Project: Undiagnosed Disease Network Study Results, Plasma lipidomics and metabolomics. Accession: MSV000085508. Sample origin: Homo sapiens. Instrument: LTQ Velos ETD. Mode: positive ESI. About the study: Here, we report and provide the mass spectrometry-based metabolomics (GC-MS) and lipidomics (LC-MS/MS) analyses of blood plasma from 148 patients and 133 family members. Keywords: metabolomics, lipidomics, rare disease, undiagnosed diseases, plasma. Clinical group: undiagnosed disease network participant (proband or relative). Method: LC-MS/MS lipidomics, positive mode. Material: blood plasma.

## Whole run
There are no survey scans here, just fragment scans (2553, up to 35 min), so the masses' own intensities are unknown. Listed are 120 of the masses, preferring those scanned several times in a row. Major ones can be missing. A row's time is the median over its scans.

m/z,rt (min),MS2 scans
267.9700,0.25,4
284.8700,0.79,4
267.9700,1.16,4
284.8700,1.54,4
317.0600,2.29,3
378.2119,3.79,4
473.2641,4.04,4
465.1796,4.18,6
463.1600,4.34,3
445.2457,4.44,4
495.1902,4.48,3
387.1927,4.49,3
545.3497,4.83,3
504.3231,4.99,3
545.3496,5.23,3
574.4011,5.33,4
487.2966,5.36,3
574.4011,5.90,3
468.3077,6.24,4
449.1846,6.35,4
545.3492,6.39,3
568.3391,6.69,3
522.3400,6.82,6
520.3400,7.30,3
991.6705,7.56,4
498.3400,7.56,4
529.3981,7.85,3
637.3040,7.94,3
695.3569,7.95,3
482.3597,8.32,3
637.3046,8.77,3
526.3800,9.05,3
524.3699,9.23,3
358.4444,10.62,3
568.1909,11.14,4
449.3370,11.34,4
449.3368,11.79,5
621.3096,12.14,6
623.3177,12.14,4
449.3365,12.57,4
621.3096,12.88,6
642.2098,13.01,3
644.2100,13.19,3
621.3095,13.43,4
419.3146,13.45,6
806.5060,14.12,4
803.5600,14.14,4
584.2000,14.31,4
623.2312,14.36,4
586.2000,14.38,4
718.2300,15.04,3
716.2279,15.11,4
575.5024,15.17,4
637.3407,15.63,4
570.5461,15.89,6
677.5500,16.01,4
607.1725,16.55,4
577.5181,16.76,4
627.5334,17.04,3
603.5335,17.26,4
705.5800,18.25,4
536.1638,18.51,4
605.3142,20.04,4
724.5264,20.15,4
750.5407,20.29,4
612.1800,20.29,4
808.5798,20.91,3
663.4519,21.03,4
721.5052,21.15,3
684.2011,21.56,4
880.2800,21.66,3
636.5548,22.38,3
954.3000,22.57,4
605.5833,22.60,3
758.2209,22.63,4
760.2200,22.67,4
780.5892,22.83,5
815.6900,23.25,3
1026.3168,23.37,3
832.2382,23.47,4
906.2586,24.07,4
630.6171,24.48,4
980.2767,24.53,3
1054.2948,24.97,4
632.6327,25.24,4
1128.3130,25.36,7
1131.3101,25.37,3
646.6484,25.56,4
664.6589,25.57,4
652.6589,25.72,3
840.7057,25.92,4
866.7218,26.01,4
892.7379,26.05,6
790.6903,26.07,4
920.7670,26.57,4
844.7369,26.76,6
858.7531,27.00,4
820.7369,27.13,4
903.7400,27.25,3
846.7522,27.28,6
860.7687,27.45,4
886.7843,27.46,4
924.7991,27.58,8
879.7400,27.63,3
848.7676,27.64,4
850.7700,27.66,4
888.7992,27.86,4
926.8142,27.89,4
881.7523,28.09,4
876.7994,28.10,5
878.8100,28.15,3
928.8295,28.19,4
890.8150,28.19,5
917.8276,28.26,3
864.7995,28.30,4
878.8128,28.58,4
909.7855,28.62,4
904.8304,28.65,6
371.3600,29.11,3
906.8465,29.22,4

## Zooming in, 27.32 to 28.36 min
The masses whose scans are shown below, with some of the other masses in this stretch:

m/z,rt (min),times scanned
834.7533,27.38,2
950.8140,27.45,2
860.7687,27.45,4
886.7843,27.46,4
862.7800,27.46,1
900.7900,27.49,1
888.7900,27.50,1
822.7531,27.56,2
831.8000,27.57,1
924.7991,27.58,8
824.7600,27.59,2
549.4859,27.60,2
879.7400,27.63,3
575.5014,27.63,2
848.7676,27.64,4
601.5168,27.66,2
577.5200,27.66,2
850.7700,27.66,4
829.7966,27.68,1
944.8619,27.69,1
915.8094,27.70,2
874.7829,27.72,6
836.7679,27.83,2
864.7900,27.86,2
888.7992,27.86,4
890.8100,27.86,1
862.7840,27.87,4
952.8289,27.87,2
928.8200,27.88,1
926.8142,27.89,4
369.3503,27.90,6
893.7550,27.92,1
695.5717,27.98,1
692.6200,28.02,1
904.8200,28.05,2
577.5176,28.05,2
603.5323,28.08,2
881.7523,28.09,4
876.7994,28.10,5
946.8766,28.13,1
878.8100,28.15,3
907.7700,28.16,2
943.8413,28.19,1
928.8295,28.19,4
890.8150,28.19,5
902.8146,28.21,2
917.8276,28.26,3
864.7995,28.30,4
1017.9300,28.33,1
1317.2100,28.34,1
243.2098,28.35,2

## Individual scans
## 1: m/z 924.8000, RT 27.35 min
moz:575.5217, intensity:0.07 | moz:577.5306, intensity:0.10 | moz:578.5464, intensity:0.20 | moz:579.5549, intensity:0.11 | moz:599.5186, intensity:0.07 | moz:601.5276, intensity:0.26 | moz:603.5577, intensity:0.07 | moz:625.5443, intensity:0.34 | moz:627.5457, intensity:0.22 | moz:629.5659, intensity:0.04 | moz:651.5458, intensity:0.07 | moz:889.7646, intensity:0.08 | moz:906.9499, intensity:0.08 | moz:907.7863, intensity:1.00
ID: The ion is C59H106NO6+.

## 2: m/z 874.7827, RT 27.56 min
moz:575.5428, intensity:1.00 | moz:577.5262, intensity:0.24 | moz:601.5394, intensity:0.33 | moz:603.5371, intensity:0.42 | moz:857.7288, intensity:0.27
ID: Tentative composition C55H104NO6+.

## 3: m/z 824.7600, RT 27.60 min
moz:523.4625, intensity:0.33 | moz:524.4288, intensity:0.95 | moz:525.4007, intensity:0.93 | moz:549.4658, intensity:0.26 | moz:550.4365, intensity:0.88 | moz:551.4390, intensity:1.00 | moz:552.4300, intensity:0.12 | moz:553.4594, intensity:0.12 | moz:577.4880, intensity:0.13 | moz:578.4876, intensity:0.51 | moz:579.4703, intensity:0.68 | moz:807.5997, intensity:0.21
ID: Tentative composition C51H100NO6+. What was isolated is the M+2 isotope of that ion.

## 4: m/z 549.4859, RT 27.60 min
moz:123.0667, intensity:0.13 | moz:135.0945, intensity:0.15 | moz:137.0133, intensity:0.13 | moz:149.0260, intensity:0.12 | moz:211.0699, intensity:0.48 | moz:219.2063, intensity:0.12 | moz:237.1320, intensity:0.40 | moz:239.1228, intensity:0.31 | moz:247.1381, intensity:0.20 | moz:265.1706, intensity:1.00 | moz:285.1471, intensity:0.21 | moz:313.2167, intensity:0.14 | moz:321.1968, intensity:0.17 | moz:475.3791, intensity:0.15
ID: The ion is C35H65O4+. A better scan would help confirm this. Some main peaks are unassigned, so the spectrum may be mixed.

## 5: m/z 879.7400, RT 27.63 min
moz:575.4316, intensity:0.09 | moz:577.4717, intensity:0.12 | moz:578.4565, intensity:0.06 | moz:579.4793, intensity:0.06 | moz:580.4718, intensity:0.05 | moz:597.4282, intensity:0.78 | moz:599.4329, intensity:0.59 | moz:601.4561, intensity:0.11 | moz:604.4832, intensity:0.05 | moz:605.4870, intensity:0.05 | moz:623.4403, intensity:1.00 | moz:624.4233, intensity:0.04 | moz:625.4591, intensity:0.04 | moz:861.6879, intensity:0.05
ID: The ion is C55H100NaO6+. A better scan would help confirm this. Some main peaks are unassigned, so the spectrum may be mixed.

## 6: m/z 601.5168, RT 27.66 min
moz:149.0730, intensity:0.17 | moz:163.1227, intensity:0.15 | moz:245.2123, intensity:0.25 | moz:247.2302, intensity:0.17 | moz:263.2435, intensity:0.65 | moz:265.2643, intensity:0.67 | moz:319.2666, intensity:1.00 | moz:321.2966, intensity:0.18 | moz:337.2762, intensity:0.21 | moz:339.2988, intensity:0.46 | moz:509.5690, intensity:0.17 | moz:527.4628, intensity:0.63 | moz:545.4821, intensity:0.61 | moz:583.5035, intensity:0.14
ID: Tentative composition C39H69O4+. A better scan would help confirm this. Some main peaks are unassigned, so the spectrum may be mixed.

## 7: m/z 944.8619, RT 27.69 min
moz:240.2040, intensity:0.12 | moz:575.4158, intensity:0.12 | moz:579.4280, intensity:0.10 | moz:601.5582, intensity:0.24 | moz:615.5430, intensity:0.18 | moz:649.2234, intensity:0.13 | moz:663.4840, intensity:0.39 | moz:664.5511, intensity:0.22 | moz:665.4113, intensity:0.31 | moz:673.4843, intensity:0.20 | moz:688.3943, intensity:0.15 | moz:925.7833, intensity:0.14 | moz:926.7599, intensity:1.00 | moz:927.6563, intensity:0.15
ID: Tentative composition C60H114NO6+. Some main peaks are unassigned, so the spectrum may be mixed.

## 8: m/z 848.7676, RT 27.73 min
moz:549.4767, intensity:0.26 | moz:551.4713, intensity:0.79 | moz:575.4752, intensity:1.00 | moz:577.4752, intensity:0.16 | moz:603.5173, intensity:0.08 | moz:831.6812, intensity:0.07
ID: Tentative composition C53H102NO6+.

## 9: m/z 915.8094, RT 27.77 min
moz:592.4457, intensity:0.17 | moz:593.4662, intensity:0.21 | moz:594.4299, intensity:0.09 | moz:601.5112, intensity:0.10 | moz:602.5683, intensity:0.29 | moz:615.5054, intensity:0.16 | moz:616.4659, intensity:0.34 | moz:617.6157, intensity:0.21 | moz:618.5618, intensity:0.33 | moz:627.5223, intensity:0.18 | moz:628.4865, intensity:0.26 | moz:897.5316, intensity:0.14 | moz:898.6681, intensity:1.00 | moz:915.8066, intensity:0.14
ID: Tentative composition C57H107N2O6+. This ion alone may not settle the call.

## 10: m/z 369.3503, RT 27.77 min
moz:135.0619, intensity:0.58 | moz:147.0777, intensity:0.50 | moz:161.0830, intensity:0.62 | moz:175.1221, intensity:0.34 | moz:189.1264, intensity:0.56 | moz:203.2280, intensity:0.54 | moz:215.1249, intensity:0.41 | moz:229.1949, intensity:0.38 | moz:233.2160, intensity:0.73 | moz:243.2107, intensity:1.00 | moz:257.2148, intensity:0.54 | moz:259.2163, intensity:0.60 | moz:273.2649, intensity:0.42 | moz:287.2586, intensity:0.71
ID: Tentative composition C27H45+. Some main peaks are unassigned, so the spectrum may be mixed.

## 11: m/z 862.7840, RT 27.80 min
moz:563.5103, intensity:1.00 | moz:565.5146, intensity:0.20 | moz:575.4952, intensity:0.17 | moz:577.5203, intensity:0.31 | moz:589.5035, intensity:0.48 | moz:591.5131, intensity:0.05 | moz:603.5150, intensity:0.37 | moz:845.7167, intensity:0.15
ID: The ion is C54H104NO6+.

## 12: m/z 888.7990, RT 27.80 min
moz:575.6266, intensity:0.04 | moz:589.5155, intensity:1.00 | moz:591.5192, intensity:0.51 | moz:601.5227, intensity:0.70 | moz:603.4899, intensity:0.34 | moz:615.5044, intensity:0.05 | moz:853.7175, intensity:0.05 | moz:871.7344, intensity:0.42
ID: The ion is C56H106NO6+. A better scan would help confirm this.

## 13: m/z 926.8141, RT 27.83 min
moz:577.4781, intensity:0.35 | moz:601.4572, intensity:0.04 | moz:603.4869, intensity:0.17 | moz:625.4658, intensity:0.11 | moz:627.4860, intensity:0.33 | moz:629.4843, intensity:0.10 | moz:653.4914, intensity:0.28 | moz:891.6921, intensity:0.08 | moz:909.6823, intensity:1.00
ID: Tentative composition C59H108NO6+. Some main peaks are unassigned, so the spectrum may be mixed.

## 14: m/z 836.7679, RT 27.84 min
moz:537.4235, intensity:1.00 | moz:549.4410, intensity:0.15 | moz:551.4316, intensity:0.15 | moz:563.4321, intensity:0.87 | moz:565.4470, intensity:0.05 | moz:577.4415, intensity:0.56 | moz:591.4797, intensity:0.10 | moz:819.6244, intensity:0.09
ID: The ion is C52H102NO6+. A better scan would help confirm this. Some main peaks are unassigned, so the spectrum may be mixed.

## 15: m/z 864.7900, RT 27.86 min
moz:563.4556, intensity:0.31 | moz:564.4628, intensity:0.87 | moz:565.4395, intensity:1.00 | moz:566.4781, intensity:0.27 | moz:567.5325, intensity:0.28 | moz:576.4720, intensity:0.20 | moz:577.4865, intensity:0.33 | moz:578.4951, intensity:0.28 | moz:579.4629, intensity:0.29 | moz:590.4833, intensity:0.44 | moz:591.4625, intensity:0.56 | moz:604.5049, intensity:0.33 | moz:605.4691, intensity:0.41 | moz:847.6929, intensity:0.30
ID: The ion is C54H104NO6+. What was isolated is the M+2 isotope of that ion.

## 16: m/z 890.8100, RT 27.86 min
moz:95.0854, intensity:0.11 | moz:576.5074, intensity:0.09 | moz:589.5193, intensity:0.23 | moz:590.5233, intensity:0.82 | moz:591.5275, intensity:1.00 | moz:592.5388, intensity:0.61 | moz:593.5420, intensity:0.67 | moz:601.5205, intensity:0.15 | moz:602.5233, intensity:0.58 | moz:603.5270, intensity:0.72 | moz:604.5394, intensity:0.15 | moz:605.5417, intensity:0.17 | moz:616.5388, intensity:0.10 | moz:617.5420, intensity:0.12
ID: The ion is C56H106NO6+. What was isolated is the M+2 isotope of that ion.

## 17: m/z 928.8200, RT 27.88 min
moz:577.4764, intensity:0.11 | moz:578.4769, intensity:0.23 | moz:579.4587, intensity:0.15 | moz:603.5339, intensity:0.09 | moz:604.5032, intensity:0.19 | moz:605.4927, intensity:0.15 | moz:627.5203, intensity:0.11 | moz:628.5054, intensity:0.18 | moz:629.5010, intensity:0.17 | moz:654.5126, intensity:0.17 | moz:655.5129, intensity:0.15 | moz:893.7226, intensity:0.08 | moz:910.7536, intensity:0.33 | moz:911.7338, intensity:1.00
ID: The ion is C59H108NO6+. What was isolated is the M+2 isotope of that ion.

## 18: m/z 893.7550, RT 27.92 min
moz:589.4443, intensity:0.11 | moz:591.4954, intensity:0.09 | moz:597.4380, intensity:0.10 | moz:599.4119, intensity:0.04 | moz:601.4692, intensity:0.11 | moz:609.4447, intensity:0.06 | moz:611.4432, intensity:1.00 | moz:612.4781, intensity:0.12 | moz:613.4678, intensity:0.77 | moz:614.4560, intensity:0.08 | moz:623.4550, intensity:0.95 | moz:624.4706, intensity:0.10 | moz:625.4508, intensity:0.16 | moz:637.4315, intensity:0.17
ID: The ion is C56H102NaO6+. A better scan would help confirm this. Some main peaks are unassigned, so the spectrum may be mixed.

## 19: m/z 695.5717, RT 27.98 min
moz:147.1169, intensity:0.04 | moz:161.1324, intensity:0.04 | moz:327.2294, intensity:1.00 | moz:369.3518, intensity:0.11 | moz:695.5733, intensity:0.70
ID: Likely the lipid CE 20:4 (C47H76O2, [M+Na]+). (p = 0.80).
Peaks: 695.5733 C47H76NaO2+ precursor; 369.3518 C27H45+; 327.2294 C20H32NaO2+; 161.1324 C12H17+; 147.1169 C11H15+

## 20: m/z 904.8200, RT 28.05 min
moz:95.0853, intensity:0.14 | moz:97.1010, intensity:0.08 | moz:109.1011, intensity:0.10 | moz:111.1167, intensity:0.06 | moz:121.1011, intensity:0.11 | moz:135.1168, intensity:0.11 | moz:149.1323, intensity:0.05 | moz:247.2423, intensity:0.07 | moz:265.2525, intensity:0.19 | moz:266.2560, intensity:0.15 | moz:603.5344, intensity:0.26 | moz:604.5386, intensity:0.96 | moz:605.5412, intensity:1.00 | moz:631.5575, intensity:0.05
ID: Tentative composition C57H108NO6+. What was isolated is the M+2 isotope of that ion.

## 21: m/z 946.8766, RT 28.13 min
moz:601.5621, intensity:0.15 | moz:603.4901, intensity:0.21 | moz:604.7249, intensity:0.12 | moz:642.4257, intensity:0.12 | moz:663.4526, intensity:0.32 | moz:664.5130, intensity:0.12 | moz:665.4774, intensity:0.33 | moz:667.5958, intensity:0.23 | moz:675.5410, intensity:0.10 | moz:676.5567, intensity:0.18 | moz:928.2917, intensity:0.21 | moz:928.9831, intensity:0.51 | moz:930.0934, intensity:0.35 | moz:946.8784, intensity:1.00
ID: Tentative composition C60H116NO6+. Some main peaks are unassigned, so the spectrum may be mixed.

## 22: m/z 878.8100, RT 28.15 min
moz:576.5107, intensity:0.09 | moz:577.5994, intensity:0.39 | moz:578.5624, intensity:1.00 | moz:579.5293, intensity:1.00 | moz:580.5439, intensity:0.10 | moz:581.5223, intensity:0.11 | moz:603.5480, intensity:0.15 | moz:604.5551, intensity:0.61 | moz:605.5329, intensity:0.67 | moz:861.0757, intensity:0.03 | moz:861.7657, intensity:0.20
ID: Tentative composition C55H106NO6+. What was isolated is the M+2 isotope of that ion.

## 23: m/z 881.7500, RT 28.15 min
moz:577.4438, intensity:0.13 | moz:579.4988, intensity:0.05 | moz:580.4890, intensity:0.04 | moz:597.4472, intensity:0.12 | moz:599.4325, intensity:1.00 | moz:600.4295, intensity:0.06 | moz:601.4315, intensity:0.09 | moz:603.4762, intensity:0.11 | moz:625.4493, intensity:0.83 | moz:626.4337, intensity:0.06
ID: Tentative composition C55H102NaO6+. A better scan would help confirm this.

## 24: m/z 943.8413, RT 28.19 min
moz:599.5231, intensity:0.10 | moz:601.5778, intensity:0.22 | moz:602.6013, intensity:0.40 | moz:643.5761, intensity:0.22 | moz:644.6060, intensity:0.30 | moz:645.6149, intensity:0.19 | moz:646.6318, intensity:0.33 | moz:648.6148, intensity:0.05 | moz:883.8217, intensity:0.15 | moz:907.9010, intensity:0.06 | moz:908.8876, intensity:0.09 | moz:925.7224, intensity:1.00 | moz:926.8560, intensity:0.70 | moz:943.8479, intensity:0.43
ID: Tentative composition C59H111N2O6+. This ion alone may not settle the call.

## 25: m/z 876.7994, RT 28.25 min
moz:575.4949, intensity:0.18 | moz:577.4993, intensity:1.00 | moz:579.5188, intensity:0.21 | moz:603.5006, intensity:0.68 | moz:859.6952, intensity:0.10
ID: The ion is C55H106NO6+. A better scan would help confirm this. Some main peaks are unassigned, so the spectrum may be mixed.

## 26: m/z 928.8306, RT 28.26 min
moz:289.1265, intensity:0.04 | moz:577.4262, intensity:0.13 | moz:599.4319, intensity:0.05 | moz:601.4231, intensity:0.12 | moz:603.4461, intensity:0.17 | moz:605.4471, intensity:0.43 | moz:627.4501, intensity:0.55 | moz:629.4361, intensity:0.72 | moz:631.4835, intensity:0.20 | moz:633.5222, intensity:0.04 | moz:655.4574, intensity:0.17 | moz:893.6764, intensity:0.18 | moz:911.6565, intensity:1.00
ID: Tentative composition C59H110NO6+. Some main peaks are unassigned, so the spectrum may be mixed.

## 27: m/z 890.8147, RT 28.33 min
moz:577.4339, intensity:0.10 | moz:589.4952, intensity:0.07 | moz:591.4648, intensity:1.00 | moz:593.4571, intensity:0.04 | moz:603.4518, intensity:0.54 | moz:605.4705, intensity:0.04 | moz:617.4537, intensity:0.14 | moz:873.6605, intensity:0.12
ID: The ion is C56H108NO6+. A better scan would help confirm this. Some main peaks are unassigned, so the spectrum may be mixed.

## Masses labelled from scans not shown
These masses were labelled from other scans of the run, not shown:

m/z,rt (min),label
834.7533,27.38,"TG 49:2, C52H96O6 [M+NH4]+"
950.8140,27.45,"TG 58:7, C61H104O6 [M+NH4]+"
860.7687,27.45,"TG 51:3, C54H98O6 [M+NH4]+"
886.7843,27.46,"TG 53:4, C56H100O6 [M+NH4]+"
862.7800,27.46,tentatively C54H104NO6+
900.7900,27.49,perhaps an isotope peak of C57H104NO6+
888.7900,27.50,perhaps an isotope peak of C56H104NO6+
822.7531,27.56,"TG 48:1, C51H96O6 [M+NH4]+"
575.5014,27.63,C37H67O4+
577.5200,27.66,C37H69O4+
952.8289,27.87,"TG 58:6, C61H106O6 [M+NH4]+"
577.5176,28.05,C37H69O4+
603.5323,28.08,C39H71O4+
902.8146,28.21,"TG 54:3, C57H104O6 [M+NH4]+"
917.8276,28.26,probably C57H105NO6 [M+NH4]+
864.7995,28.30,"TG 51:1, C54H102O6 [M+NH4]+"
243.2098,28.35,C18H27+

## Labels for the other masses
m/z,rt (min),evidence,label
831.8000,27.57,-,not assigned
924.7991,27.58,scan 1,probably C59H106NO6+
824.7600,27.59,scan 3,perhaps an isotope peak of C51H100NO6+
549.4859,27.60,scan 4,probably C35H65O4+ (the spectrum may be mixed)
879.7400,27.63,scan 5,probably C55H100NaO6+ (the spectrum may be mixed)
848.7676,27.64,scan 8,tentatively C53H102NO6+
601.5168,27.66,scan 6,tentatively C39H69O4+ (the spectrum may be mixed)
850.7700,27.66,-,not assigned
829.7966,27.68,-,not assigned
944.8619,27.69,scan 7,tentatively C60H114NO6+ (the spectrum may be mixed)
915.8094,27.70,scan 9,tentatively C57H107N2O6+
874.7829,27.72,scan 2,tentatively C55H104NO6+
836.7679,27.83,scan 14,probably C52H102NO6+ (the spectrum may be mixed)
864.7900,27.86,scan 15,perhaps an isotope peak of C54H104NO6+
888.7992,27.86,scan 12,probably C56H106NO6+
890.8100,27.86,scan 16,perhaps an isotope peak of C56H106NO6+
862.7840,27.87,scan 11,probably C54H104NO6+
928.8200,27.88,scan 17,perhaps an isotope peak of C59H108NO6+
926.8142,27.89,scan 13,tentatively C59H108NO6+ (the spectrum may be mixed)
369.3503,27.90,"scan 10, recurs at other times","tentatively C27H45+ (the spectrum may be mixed) (perhaps background, or a peak's tail)"
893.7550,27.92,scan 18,probably C56H102NaO6+ (the spectrum may be mixed)
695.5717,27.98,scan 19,"likely CE 20:4, C47H76O2 [M+Na]+"
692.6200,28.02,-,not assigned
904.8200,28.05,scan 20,perhaps an isotope peak of C57H108NO6+
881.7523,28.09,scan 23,tentatively C55H102NaO6+
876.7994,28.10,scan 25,probably C55H106NO6+ (the spectrum may be mixed)
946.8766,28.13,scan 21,tentatively C60H116NO6+ (the spectrum may be mixed)
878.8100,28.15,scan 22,perhaps an isotope peak of C55H106NO6+
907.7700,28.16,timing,probably [M+Na]+ of the molecule that gives 902.8146 (TG 54:3)
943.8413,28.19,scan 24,tentatively C59H111N2O6+
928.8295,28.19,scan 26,tentatively C59H110NO6+ (the spectrum may be mixed)
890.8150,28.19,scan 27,probably C56H108NO6+ (the spectrum may be mixed)
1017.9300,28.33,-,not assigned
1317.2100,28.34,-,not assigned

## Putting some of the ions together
- At 28.21 min, 2 masses probably come from one molecule, TG 54:3 (C57H104O6): 902.8146 [M+NH4]+ and 907.7700 [M+Na]+.